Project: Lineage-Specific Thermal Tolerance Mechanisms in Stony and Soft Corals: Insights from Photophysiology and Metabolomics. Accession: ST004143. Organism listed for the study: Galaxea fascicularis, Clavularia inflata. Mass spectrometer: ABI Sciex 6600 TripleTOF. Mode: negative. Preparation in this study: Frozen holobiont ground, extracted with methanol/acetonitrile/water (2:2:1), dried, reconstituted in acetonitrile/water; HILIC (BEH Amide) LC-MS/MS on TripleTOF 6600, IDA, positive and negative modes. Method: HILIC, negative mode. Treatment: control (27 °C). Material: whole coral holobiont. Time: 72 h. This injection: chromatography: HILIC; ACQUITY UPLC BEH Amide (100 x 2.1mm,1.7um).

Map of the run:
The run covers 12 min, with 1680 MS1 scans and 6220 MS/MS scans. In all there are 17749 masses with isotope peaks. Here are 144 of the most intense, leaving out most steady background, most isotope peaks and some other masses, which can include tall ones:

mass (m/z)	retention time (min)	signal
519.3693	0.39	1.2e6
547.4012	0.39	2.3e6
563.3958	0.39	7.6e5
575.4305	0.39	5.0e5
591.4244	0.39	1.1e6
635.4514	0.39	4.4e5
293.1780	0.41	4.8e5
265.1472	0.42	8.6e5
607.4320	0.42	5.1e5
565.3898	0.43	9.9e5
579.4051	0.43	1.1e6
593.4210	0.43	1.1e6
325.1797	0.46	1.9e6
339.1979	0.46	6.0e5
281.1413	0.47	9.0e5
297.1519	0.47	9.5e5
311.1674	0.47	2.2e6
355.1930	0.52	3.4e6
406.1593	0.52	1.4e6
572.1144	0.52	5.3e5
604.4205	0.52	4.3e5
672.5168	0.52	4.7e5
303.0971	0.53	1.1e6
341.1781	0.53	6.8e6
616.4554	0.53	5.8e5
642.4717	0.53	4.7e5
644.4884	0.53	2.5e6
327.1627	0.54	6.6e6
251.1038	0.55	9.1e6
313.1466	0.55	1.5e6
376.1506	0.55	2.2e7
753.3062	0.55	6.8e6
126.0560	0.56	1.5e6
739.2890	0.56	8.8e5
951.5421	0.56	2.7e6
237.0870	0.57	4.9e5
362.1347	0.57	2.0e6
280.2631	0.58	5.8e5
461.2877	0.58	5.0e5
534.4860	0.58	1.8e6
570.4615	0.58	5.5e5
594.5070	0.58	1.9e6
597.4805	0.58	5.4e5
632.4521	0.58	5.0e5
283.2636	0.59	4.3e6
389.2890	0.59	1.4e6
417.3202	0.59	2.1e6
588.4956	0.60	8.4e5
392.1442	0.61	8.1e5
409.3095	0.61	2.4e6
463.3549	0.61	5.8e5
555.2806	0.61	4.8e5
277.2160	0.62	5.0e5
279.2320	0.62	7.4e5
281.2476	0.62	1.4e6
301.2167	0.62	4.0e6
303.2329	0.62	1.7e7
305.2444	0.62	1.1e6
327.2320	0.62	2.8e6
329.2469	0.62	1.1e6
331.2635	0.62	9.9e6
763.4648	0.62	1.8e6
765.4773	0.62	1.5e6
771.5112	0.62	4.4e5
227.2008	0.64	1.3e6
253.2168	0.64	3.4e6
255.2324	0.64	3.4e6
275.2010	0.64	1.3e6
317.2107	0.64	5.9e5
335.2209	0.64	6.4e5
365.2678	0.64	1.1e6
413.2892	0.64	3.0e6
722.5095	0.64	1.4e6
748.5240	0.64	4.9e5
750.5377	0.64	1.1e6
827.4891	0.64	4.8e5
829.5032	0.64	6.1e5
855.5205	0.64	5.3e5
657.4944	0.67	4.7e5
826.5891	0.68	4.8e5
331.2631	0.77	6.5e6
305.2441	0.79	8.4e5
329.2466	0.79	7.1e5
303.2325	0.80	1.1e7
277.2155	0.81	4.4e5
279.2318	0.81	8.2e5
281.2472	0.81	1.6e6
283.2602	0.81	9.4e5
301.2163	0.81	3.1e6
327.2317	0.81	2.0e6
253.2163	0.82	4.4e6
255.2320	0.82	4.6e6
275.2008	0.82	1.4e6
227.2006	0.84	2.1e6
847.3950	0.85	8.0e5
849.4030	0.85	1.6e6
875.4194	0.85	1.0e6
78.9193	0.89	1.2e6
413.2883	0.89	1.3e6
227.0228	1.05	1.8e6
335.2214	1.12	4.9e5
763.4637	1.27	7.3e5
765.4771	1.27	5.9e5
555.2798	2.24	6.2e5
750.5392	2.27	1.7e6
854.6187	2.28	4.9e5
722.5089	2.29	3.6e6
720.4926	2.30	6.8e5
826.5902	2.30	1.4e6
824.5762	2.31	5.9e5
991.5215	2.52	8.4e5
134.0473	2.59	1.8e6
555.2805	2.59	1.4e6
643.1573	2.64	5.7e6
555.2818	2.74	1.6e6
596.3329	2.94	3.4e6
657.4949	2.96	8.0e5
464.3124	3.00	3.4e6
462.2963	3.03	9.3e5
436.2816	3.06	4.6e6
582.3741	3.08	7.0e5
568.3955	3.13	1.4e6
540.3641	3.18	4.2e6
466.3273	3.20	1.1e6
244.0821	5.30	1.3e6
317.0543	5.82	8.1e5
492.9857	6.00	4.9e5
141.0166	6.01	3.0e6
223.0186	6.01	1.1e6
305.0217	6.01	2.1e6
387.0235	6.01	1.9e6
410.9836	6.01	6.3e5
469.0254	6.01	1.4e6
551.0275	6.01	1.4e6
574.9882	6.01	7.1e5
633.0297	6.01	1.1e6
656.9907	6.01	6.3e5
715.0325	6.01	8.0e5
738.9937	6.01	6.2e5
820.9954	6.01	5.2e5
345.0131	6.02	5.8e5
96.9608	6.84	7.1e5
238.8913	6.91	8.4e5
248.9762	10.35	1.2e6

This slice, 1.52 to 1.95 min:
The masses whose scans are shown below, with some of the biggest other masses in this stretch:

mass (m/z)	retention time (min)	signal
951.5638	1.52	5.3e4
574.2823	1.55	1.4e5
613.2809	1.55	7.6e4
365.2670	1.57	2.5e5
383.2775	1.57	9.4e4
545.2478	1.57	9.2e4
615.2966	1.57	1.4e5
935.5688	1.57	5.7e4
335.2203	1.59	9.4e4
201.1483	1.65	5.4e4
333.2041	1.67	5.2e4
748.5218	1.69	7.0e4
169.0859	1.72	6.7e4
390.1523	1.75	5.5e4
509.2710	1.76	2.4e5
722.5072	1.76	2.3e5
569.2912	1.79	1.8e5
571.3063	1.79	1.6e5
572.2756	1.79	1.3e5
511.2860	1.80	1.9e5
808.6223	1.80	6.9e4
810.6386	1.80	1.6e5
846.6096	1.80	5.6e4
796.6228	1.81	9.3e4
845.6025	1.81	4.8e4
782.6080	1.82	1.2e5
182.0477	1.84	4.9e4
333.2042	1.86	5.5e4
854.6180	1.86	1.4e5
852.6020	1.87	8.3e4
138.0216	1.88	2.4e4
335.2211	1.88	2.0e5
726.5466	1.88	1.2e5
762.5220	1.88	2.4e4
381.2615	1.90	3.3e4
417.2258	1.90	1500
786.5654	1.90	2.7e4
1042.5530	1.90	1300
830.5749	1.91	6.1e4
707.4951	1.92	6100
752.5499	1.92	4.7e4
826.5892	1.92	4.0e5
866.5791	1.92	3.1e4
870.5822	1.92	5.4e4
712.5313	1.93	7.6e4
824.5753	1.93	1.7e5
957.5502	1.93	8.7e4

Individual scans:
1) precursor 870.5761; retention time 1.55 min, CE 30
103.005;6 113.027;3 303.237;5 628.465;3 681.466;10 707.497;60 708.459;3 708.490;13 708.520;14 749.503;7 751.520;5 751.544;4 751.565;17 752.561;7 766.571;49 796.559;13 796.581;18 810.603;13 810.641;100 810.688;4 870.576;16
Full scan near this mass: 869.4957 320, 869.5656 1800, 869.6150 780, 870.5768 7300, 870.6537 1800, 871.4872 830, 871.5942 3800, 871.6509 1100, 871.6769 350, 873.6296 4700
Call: Tentative composition C47H85NO11P-. Another ion of the same compound would help confirm this.
Peak formulas, by exact mass: 870.576 = C47H85NO11P- precursor; 796.581 = C45H83NO8P- loss of C2H2O3; 766.571 = C44H81NO7P-; 708.490 = C40H71NO7P-; 707.497 = C41H72O7P-; 681.466 = C35H70O10P-; 103.005 = C3H3O4-

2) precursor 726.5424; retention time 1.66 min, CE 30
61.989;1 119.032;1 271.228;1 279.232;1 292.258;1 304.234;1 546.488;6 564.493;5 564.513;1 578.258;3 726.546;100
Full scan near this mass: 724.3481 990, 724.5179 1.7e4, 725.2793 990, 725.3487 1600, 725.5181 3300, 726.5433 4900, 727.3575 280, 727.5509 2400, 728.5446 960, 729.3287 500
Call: The ion is C41H76NO9-. Likely class: Sphingolipids.
Peak formulas, by exact mass: 726.546 = C41H76NO9- precursor; 564.513 = C39H66NO-; 564.493 = C35H66NO4-; 546.488 = C35H64NO3-; 279.232 = C18H31O2-; 271.228 = C16H31O3-

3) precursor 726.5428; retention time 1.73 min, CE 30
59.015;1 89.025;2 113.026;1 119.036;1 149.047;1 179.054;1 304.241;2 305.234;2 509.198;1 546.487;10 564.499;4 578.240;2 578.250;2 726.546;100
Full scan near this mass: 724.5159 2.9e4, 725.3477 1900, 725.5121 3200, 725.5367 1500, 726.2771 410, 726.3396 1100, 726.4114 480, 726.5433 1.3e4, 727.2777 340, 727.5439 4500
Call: C41H76NO9-; most likely C41H77NO9 as [M-H]-. No structure assigned. Likely class: Sphingolipids.
Peak formulas, by exact mass: 726.546 = C41H76NO9- precursor; 564.499 = C35H66NO4-; 546.487 = C35H64NO3-; 305.234 = C16H33O5-; 179.054 = C6H11O6-; 119.036 = C4H7O4-; 113.026 = C5H5O3-; 89.025 = C3H5O3-; 59.015 = C2H3O2-

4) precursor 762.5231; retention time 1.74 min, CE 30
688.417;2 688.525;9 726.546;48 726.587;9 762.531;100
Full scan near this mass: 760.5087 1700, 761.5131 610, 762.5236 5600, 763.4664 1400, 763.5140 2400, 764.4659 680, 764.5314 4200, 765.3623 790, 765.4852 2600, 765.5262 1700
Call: Appears at about the same time as scan 3, and the two masses fit one molecule, C41H77NO9, as [M-H]- there and [M+Cl]- here. Probably HexCer 35:2;O3, C41H77NO9, as [M+Cl]-. Another ion of the same compound would help confirm this.
Peak formulas, by exact mass: 762.531 = C41H77ClNO9- precursor; 726.546 = C41H76NO9- loss of HCl; 688.525 = C39H75ClNO6- loss of C2H2O3

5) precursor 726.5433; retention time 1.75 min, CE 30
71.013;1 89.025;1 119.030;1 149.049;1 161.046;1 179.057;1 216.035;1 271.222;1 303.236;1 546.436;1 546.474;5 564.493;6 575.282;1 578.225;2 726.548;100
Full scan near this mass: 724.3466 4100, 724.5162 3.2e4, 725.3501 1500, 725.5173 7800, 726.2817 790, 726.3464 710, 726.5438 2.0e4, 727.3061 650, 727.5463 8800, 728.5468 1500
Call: Elutes with scan 4, and together they fit one molecule, C41H77NO9, as [M+Cl]- there and [M-H]- here. [M-H]- of HexCer 35:2;O3, C41H77NO9.
Peak formulas, by exact mass: 726.548 = C41H76NO9- precursor; 564.493 = C35H66NO4-; 546.474 = C31H64NO6-; 546.436 = C30H60NO7-; 303.236 = C20H31O2-; 216.035 = C4H10NO9-; 179.057 = C6H11O6-; 161.046 = C6H9O5-; 89.025 = C3H5O3-; 71.013 = C3H3O2-

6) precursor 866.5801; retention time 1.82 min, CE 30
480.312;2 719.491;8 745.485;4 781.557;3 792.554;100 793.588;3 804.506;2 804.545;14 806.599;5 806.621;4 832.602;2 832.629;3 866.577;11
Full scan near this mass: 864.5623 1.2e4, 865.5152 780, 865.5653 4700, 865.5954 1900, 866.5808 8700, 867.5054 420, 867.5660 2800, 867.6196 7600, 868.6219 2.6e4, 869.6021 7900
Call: A weak lead: PC 38:6, C46H80NO8P, [M+CH3COO]-. What was isolated is the M+2 isotope of that ion.

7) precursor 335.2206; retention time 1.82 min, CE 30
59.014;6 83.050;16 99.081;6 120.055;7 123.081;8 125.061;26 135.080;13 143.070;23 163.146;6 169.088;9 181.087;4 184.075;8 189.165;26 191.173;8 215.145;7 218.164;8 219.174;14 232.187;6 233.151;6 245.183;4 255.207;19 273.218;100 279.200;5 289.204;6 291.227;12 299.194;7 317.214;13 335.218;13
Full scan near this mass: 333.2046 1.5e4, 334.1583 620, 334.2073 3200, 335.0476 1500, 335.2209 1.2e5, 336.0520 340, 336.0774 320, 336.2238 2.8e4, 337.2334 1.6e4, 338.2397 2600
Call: The ion is C20H31O4-.

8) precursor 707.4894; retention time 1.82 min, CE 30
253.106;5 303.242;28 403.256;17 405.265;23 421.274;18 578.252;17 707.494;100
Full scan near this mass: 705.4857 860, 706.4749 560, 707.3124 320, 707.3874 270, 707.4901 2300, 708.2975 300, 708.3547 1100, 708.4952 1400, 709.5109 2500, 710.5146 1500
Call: A weak lead: PA O-38:5, C41H73O7P, [M-H]-. A better scan would help confirm this.
Peak formulas, by exact mass: 707.494 = C41H72O7P- precursor; 421.274 = C21H42O6P-; 403.256 = C21H40O5P-

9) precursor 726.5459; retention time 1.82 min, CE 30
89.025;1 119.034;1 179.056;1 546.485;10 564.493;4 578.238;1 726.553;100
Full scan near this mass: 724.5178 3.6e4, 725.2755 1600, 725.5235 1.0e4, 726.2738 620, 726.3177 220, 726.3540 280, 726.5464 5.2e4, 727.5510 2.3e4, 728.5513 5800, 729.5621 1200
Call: Elutes with scan 4, and the two masses fit one molecule, C41H77NO9, as [M+Cl]- there and [M-H]- here. The ion is then C41H76NO9-.
Peak formulas, by exact mass: 726.553 = C41H76NO9- precursor; 564.493 = C35H66NO4-; 546.485 = C35H64NO3-; 179.056 = C6H11O6-; 119.034 = C4H7O4-; 89.025 = C3H5O3-

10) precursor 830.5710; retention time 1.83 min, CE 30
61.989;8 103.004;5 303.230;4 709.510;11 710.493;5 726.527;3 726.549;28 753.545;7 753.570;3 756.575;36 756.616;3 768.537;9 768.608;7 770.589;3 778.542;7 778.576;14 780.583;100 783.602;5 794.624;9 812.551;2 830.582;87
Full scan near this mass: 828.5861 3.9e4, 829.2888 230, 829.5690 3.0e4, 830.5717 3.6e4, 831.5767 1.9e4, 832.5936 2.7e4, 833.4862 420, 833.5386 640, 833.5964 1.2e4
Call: Neutral losses: C2H2O3 to 756.575. Small ions: 103.004 C3H3O4-.

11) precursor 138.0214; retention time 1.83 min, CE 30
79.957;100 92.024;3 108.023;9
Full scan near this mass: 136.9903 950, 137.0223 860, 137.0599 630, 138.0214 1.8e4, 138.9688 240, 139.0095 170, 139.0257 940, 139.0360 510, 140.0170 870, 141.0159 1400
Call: Tentatively Homotaurine, NCCCS(=O)(=O)O (C3H9NO3S, [M-H]-).
Possible structures for C3H9NO3S [M-H]- (probability): Homotaurine, NCCCS(=O)(=O)O (0.52); N-Methyltaurine, CNCCS(=O)(=O)O (0.09); something else (0.39)

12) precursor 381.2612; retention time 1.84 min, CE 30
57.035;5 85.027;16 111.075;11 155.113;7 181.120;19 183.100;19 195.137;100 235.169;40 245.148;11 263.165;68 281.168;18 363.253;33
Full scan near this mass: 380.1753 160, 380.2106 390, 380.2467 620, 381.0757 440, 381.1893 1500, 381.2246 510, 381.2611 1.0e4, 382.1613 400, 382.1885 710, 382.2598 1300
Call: Neutral losses: H2O to 363.253. Small ions: 57.035 C3H5O-.

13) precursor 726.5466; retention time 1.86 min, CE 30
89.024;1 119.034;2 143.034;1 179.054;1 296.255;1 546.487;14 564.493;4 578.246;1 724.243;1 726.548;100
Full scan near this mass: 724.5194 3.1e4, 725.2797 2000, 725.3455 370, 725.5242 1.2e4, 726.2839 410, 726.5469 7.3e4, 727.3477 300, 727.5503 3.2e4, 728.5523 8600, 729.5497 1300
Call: Appears at about the same time as scan 4, and the two masses fit one molecule, C41H77NO9, as [M+Cl]- there and [M-H]- here. The ion is then C41H76NO9-.
Peak formulas, by exact mass: 726.548 = C41H76NO9- precursor; 564.493 = C35H66NO4-; 546.487 = C35H64NO3-; 179.054 = C6H11O6-; 119.034 = C4H7O4-; 89.024 = C3H5O3-

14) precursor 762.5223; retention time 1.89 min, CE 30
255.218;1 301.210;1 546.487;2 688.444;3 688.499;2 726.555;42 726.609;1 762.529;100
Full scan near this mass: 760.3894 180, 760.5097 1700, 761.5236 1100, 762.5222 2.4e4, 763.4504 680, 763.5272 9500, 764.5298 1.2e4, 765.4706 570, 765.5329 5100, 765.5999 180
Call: Elutes with scan 3, and the two masses fit one molecule, C41H77NO9, as [M-H]- there and [M+Cl]- here. Probably HexCer 35:2;O3, C41H77NO9, as [M+Cl]-. Another ion of the same compound would help confirm this.
Peak formulas, by exact mass: 762.529 = C41H77ClNO9- precursor; 726.555 = C41H76NO9- loss of HCl

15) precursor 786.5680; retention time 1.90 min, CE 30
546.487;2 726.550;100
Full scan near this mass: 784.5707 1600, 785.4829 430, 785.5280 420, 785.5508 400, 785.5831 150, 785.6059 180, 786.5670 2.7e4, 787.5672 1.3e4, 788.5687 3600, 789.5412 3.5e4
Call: Elutes with scan 4, and the two masses fit one molecule, C41H77NO9, as [M+Cl]- there and [M+CH3COO]- here. The ion is then C43H80NO11-.
Peak formulas, by exact mass: 726.550 = C41H76NO9- loss of C2H4O2

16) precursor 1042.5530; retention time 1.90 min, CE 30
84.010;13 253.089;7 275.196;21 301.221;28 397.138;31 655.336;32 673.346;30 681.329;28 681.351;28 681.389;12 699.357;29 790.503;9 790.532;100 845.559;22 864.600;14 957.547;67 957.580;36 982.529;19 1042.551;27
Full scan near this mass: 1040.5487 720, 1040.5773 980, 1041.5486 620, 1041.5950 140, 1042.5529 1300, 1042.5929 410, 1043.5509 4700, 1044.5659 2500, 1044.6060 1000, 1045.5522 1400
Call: Neutral losses: C2H4O2 to 982.529. Small ions: 84.010 C3H2NO2-.

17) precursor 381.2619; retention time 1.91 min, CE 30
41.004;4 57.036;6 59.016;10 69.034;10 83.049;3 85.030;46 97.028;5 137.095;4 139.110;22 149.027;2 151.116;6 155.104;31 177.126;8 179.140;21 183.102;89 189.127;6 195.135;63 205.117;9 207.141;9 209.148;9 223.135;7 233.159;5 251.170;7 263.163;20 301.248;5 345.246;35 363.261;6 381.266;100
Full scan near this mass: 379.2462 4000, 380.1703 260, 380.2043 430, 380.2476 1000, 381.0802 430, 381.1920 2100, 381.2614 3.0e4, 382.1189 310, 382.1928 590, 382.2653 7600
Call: A weak lead: FA 22:3;O3, C22H38O5, [M-H]-.
Peak formulas, by exact mass: 381.266 = C22H37O5- precursor; 345.246 = C22H33O3- loss of 2 H2O; 263.163 = C16H23O3-; 223.135 = C13H19O3-; 207.141 = C13H19O2-; 189.127 = C13H17O-; 183.102 = C10H15O3-; 137.095 = C9H13O-; 97.028 = C5H5O2-; 85.030 = C4H5O2-; 69.034 = C4H5O-; 57.036 = C3H5O-; 41.004 = C2HO-

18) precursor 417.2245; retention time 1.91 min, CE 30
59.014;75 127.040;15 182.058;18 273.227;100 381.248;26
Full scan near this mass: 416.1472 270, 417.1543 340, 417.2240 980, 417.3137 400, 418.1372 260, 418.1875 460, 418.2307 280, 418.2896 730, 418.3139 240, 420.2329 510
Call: Small ions: 59.014 C2H3O2-. The spectrum may be mixed.

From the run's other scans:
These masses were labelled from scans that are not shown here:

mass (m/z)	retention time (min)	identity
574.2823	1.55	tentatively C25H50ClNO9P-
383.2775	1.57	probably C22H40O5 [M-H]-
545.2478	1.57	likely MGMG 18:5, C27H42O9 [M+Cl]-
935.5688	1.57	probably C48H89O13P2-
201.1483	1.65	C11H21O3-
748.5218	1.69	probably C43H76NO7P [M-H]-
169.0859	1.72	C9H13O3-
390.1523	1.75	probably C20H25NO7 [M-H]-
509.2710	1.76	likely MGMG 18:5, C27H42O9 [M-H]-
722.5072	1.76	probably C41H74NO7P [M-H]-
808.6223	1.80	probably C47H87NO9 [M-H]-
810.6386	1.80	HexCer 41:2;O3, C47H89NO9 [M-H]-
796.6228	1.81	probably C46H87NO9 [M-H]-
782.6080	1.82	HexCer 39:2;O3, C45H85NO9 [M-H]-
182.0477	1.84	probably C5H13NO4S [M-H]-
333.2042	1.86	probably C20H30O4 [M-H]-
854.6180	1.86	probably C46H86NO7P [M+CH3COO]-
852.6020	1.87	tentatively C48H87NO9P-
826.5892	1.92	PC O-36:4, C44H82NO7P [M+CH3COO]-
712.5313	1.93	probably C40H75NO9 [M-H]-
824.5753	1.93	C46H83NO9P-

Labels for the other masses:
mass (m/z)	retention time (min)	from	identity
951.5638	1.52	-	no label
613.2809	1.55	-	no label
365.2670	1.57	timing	probably [M-H-H2O]- of the molecule that gives 383.2775 (C22H40O5)
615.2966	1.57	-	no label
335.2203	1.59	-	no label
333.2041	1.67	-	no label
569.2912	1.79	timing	probably [M+CH3COO]- of the molecule that gives 509.2710 (likely MGMG 18:5)
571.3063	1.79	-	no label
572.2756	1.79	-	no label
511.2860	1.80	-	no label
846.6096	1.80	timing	probably [M+Cl]- of the molecule that gives 810.6386 (HexCer 41:2;O3)
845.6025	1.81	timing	probably [M+NO3]- of the molecule that gives 782.6080 (HexCer 39:2;O3)
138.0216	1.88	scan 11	tentatively Homotaurine, C3H9NO3S [M-H]-
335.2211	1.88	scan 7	probably C20H31O4-
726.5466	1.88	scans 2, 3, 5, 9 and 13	HexCer 35:2;O3, C41H77NO9 [M-H]-
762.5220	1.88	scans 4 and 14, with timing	probably [M+Cl]- of the molecule that gives 726.5466 (HexCer 35:2;O3)
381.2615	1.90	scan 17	tentatively FA 22:3;O3, C22H38O5 [M-H]-
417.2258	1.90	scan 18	no label
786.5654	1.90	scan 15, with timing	probably [M+CH3COO]- of the molecule that gives 726.5466 (HexCer 35:2;O3)
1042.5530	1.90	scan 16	no label
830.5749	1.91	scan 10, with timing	probably [M+Cl]- of the molecule that gives 854.6180 (C46H86NO7P)
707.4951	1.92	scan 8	tentatively PA O-38:5, C41H73O7P [M-H]-
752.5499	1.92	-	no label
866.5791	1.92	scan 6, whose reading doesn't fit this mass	no label
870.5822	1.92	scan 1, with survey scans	probably an isotope peak of 868.5856, and not the ion that its scan alone suggests
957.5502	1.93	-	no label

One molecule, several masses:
- At 1.57 min, 2 masses probably come from one molecule, C22H40O5: 383.2775 [M-H]- and 365.2670 [M-H-H2O]-.
- At 1.76 min, 2 masses probably come from one molecule, likely MGMG 18:5 (C27H42O9): 509.2710 [M-H]- and 569.2912 [M+CH3COO]-.
- At 1.80 min, 2 masses probably come from one molecule, HexCer 41:2;O3 (C47H89NO9): 810.6386 [M-H]- and 846.6096 [M+Cl]-.
- At 1.82 min, 2 masses probably come from one molecule, HexCer 39:2;O3 (C45H85NO9): 782.6080 [M-H]- and 845.6025 [M+NO3]-.
- At 1.86 min, 2 masses probably come from one molecule, C46H86NO7P: 854.6180 [M+CH3COO]- and 830.5749 [M+Cl]-.
- At 1.88 min, 3 masses probably come from one molecule, HexCer 35:2;O3 (C41H77NO9): 726.5466 [M-H]-, 786.5654 [M+CH3COO]- and 762.5220 [M+Cl]-.